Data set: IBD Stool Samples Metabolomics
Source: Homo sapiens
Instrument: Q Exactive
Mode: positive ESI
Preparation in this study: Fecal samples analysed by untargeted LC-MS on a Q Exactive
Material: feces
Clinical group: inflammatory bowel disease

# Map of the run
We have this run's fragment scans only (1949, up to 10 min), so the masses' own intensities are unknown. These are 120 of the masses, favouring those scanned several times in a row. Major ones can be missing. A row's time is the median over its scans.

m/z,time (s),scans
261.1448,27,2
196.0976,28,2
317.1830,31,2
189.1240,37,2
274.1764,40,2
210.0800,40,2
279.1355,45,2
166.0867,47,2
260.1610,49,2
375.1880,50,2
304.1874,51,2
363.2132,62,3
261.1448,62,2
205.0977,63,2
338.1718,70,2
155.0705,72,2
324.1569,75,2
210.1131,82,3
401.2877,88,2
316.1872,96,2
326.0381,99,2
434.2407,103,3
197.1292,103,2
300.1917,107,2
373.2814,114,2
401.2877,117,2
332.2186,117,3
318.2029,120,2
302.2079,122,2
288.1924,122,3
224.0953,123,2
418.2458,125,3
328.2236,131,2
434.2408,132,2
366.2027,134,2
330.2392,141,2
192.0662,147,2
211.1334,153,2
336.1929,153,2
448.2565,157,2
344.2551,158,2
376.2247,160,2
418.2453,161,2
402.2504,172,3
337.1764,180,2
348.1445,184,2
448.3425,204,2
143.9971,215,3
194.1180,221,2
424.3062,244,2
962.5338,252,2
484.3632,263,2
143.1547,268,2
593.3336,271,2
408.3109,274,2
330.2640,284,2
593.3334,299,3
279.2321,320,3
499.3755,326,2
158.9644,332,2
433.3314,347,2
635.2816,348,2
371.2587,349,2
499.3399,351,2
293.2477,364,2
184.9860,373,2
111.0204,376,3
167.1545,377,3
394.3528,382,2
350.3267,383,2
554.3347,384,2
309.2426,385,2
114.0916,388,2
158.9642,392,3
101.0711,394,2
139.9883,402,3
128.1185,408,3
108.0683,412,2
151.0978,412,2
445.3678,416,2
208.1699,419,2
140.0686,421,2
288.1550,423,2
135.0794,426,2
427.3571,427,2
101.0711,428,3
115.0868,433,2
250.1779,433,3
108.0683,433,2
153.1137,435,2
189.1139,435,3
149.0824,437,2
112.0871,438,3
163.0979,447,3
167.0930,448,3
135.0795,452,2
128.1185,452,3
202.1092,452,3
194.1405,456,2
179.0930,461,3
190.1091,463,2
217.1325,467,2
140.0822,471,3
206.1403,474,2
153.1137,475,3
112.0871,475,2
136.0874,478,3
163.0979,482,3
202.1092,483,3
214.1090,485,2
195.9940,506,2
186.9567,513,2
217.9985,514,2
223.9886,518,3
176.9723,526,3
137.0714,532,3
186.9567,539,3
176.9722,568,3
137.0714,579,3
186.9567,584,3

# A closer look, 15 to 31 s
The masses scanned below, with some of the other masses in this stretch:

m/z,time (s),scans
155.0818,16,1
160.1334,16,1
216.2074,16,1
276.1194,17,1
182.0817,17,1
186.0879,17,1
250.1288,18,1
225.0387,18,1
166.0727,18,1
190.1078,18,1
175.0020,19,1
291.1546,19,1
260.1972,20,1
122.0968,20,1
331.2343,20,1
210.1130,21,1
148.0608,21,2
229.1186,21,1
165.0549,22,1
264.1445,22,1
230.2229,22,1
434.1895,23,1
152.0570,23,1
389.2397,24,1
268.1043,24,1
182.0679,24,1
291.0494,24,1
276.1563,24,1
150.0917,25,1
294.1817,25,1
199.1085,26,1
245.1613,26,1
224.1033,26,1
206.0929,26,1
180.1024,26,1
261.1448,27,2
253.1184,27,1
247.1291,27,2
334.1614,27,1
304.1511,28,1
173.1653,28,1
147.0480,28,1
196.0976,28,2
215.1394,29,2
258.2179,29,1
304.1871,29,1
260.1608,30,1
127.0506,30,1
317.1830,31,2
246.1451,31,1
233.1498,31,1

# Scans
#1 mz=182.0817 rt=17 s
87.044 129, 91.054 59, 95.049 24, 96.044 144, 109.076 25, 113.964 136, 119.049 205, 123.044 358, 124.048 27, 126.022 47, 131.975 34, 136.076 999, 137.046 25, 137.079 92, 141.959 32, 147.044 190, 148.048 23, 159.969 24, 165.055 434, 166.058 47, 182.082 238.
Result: Formula C9H11NO3, ion [M+H]+. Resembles Tyrosine (NC(Cc1ccc(O)cc1)C(=O)O) but not peak for peak; possibly an isomer.

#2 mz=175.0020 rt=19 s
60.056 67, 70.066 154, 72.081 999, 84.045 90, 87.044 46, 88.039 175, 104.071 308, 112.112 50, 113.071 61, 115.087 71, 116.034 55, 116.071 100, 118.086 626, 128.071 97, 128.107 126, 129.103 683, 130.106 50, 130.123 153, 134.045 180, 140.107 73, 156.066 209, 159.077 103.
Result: Formula: undetermined. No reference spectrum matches.

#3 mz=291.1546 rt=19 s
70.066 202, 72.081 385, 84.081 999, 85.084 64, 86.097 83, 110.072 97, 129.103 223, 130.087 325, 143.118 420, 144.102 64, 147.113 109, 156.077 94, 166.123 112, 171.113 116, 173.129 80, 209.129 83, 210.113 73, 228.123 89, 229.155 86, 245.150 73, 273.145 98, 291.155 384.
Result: Ion C12H23N2O6+, likely [M+H]+ of C12H22N2O6; structure open. (p = 0.98).
Candidates for C12H22N2O6 [M+H]+, with the chance of each:
  0.17 CC(O)(CC(=O)O)CC(=O)NC(CCCCN)C(=O)O
  0.06 CC(O)(CC(=O)O)CC(=O)NCCCCC(N)C(=O)O (in silico)
  0.77 other

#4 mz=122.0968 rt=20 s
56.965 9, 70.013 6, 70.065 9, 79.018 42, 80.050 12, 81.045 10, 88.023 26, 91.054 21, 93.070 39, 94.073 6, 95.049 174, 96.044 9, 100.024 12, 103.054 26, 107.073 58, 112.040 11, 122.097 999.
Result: Losses from the precursor: CH5N to 91.054. Ion C8H12N+, likely [M+H]+ of C8H11N; structure open.

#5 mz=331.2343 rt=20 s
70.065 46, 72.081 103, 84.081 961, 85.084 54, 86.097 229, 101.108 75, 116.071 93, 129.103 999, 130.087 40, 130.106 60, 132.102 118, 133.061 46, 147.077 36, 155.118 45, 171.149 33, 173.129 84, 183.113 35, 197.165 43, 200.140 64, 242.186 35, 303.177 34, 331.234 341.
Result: Ion C15H31N4O4+, likely [M+H]+ of C15H30N4O4; structure open. (p = 0.99).
Candidates for C15H30N4O4 [M+H]+, with the chance of each:
  0.19 Lys-Ala-Ile, CCC(C)C(NC(=O)C(C)NC(=O)C(N)CCCCN)C(=O)O
  0.04 Lys-Ala-Leu, CC(C)CC(NC(=O)C(C)NC(=O)C(N)CCCCN)C(=O)O
  0.77 other

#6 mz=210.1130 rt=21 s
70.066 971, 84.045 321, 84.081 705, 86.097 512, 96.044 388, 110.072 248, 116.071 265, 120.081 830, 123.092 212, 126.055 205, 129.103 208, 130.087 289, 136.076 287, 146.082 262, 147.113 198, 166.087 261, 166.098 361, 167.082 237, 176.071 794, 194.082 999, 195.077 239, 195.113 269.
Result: Composition C11H16NO3+; not identified further. This scan alone may not settle the call. (p = 0.95)

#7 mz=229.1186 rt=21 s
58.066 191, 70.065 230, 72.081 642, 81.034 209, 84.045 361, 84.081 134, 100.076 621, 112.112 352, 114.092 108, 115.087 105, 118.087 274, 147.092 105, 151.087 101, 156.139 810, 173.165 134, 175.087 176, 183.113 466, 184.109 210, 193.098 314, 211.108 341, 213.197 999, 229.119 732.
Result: Losses from the precursor: H2O to 211.108, 2 H2O to 193.098, CH2O2 to 183.113, C5H7NO3 to 100.076. Tentative composition C10H17N2O4+. (p = 0.80).
Candidates for C10H16N2O4 [M+H]+, with the chance of each:
  0.14 Pyroglutamylvaline, CC(C)C(NC(=O)C1CCC(=O)N1)C(=O)O
  0.86 other

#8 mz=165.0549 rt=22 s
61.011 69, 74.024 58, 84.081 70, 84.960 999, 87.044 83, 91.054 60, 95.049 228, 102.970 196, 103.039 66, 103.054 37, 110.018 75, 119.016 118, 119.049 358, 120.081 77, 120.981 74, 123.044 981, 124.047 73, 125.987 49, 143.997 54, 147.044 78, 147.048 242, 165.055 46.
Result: Appears at about the same time as scan 1, and the two masses fit one molecule, C9H11NO3, as [M+H]+ there and [M+H-NH3]+ here. That would make the ion C9H9O3+.

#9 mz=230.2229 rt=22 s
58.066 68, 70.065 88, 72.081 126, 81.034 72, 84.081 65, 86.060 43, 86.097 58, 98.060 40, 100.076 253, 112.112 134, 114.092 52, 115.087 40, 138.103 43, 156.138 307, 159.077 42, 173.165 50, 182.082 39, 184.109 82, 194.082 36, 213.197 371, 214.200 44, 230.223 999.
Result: Ion C12H28N3O+, likely [M+H]+ of C12H27N3O; structure open. (p = 0.97).
Candidates for C12H27N3O [M+H]+, with the chance of each:
  0.23 spermidine-C5:0, CCCCC(=O)NCCCCNCCCN
  0.07 CC(C)CC(=O)NCCCCNCCCN (in silico)
  0.70 other

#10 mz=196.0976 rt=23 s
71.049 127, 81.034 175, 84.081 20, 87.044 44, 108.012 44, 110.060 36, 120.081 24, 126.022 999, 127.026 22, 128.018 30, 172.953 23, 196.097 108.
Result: Composition C10H14NO3+; not identified further. This scan alone may not settle the call. Some main peaks are unassigned, so the spectrum may be mixed.

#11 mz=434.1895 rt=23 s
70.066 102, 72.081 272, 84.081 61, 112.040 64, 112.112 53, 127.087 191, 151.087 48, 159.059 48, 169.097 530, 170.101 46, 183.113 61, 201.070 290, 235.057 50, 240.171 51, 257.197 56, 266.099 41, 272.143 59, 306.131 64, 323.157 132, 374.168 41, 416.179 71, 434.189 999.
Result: Losses from the precursor: H2O to 416.179. Ion C17H32N5O4S2+, likely [M+H]+ of C17H31N5O4S2; structure open. (p = 0.87) Class: Carboxylic acids and derivatives.

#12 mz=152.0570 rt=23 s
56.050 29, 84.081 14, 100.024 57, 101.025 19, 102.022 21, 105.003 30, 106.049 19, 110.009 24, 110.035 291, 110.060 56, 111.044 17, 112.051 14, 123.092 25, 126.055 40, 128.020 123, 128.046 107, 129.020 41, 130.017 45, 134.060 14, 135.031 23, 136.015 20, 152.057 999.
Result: Composition C5H6N5O+; not identified further.

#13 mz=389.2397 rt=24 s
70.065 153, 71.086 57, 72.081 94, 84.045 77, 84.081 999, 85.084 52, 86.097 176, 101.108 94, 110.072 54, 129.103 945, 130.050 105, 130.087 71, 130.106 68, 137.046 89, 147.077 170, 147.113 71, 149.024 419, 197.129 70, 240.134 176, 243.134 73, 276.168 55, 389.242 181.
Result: Ion C17H33N4O6+, likely [M+H]+ of C17H32N4O6; structure open. (p = 0.99).
Candidates for C17H32N4O6 [M+H]+, with the chance of each:
  0.08 Lys-Glu-Ile, CCC(C)C(NC(=O)C(CCC(=O)O)NC(=O)C(N)CCCCN)C(=O)O
  0.08 Lys-Glu-Leu, CC(C)CC(NC(=O)C(CCC(=O)O)NC(=O)C(N)CCCCN)C(=O)O
  0.84 other

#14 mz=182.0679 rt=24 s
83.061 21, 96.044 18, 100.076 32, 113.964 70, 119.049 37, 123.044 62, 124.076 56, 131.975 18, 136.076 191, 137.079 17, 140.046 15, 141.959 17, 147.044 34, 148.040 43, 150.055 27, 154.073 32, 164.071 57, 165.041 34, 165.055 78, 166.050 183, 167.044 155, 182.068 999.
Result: Losses from the precursor: NH3 to 165.041, CO to 154.073. Tentative composition C6H8N5O2+. This scan alone may not settle the call.

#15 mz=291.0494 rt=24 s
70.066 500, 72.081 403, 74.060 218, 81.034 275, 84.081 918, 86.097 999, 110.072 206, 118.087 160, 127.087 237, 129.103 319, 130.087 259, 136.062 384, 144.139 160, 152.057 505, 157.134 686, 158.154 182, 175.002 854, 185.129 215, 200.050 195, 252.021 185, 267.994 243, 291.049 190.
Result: Tentative composition C10H12KN4O4+. This scan alone may not settle the call.

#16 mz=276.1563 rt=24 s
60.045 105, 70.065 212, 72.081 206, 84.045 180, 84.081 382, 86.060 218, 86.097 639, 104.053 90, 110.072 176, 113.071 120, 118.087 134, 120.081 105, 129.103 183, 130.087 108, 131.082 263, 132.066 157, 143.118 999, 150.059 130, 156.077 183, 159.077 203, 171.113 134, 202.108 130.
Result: Ion C11H22N3O5+, likely [M+H]+ of C11H21N3O5; structure open. (p = 0.97)

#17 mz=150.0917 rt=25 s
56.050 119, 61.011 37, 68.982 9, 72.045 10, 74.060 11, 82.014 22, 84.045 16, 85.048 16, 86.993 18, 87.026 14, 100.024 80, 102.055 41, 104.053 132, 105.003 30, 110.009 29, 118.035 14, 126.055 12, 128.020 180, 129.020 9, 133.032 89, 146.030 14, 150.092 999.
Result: Tentative composition C9H12NO+. Another ion of the same compound would help confirm this.

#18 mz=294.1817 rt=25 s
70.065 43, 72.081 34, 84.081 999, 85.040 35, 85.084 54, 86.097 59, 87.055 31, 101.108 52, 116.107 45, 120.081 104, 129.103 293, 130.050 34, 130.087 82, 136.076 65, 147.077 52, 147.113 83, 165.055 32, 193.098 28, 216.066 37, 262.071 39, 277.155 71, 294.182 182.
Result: Tentatively Lysylphenylalanine, NCCCCC(N)C(=O)NC(Cc1ccccc1)C(=O)O or a related isomer (C15H23N3O3, [M+H]+). (p = 0.55) Class: Carboxylic acids and derivatives.

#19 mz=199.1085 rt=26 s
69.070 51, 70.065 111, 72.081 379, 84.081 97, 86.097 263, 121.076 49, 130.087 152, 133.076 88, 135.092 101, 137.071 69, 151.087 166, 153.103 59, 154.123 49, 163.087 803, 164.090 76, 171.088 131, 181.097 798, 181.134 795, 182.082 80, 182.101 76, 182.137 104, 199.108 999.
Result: Losses from the precursor: H2O to 181.097, 2 H2O to 163.087, CH2O2 + H2O to 135.092, C5H7NO3 to 70.065. Ion C9H15N2O3+, likely [M+H]+ of C9H14N2O3; structure open. (p = 0.85).
Candidates for C9H14N2O3 [M+H]+, with the chance of each:
  0.33 2-Methyl-3-(2',3',4'-trihydroxybutyl)pyrazine, Cc1nccnc1CC(O)C(O)CO
  0.04 4-(6-methylpyrazin-2-yl)butane-1,2,3-triol, Cc1cncc(CC(O)C(O)CO)n1
  0.63 other

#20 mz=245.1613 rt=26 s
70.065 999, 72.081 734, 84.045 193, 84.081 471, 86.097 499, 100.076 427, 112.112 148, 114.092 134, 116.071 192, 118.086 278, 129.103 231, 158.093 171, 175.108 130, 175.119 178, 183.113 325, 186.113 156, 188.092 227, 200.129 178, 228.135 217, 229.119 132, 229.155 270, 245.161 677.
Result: Ion C10H21N4O3+, likely [M+H]+ of C10H20N4O3; structure open. (p = 0.86).
Candidates for C10H20N4O3 [M+H]+, with the chance of each:
  0.07 C4:0 N-Acyl Arginine, CCCC(=O)NC(CCCNC(=N)N)C(=O)O (in silico)
  0.04 CC(C)C(=O)NC(CCCNC(=N)N)C(=O)O (in silico)
  0.89 other

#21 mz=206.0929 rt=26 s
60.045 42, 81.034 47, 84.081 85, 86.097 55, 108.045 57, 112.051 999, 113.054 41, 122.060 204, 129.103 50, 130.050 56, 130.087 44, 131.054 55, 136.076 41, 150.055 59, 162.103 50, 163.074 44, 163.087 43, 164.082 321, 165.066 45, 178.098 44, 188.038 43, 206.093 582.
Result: Losses from the precursor: C2H2O to 164.082. Tentative composition C10H12N3O2+. (p = 0.81)

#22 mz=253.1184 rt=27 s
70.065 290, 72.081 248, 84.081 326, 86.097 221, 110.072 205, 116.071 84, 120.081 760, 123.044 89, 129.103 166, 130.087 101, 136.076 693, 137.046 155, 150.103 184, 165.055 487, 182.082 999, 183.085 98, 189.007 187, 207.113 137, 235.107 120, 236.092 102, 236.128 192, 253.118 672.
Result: Losses from the precursor: NH3 to 236.092, H2O to 235.107, CH2O2 to 207.113. Tentatively H-Beta-Ala-Tyr-OH, NCCC(=O)NC(Cc1ccc(O)cc1)C(=O)O or a related isomer (C12H16N2O4, [M+H]+). (p = 0.51)

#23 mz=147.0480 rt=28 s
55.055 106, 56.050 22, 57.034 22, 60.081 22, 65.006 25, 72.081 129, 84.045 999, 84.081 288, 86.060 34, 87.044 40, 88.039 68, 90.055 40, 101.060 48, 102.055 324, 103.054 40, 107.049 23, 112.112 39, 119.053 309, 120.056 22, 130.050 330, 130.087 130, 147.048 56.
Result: Losses from the precursor: CO to 119.053. By mass alone: 84.045 C4H6NO+, 55.055 C4H7+. Formula: undetermined. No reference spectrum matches.

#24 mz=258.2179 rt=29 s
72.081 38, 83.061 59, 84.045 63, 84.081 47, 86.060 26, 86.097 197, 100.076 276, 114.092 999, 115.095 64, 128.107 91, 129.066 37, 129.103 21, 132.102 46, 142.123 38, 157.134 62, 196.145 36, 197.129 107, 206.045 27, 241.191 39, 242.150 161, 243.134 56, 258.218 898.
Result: Ion C13H28N3O2+, likely [M+H]+ of C13H27N3O2; structure open. (p = 0.81)

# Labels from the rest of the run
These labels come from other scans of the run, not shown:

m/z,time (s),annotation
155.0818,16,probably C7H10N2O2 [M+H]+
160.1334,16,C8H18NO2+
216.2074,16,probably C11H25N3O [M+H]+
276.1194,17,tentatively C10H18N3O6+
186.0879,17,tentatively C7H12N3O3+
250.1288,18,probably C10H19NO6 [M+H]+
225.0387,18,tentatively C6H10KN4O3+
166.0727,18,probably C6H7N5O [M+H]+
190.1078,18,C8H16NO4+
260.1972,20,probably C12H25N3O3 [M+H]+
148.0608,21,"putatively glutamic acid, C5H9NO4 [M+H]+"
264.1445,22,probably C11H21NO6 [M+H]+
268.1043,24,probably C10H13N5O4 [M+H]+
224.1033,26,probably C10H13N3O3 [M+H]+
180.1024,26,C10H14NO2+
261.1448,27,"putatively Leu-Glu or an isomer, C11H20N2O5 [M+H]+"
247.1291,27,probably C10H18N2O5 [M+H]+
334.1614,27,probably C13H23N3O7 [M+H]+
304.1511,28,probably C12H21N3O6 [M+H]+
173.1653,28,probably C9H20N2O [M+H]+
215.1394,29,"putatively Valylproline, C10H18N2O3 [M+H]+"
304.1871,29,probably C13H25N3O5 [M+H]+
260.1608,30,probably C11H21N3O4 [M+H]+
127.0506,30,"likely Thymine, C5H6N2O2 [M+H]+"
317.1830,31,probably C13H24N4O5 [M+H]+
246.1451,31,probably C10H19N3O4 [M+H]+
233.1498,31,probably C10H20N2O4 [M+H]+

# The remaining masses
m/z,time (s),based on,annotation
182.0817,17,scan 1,"tentatively Tyrosine or an isomer, C9H11NO3 [M+H]+"
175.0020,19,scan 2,unassigned
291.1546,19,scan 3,probably C12H22N2O6 [M+H]+
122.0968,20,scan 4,probably C8H11N [M+H]+
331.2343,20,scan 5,probably C15H30N4O4 [M+H]+
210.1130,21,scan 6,probably C11H16NO3+
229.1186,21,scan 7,tentatively C10H17N2O4+
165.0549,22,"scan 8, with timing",probably [M+H-NH3]+ of the molecule that gives 182.0817 (tentatively Tyrosine or an isomer)
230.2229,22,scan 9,probably C12H27N3O [M+H]+
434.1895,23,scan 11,probably C17H31N5O4S2 [M+H]+
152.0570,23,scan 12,probably C5H6N5O+
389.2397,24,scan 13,probably C17H32N4O6 [M+H]+
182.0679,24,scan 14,tentatively C6H8N5O2+
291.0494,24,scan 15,tentatively C10H12KN4O4+
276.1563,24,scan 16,probably C11H21N3O5 [M+H]+
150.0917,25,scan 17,tentatively C9H12NO+
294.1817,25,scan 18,"tentatively Lysylphenylalanine or an isomer, C15H23N3O3 [M+H]+"
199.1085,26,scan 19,probably C9H14N2O3 [M+H]+
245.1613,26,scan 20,probably C10H20N4O3 [M+H]+
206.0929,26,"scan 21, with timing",probably [M+H-H2O]+ of the molecule that gives 224.1033 (C10H13N3O3)
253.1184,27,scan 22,"tentatively H-Beta-Ala-Tyr-OH or an isomer, C12H16N2O4 [M+H]+"
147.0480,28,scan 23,unassigned
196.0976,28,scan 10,probably C10H14NO3+ (the spectrum may be mixed)
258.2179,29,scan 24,probably C13H27N3O2 [M+H]+

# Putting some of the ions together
- At 17 s, 2 masses probably come from one molecule, tentatively Tyrosine or an isomer (C9H11NO3): 182.0817 [M+H]+ and 165.0549 [M+H-NH3]+.
- At 26 s, 2 masses probably come from one molecule, C10H13N3O3: 224.1033 [M+H]+ and 206.0929 [M+H-H2O]+.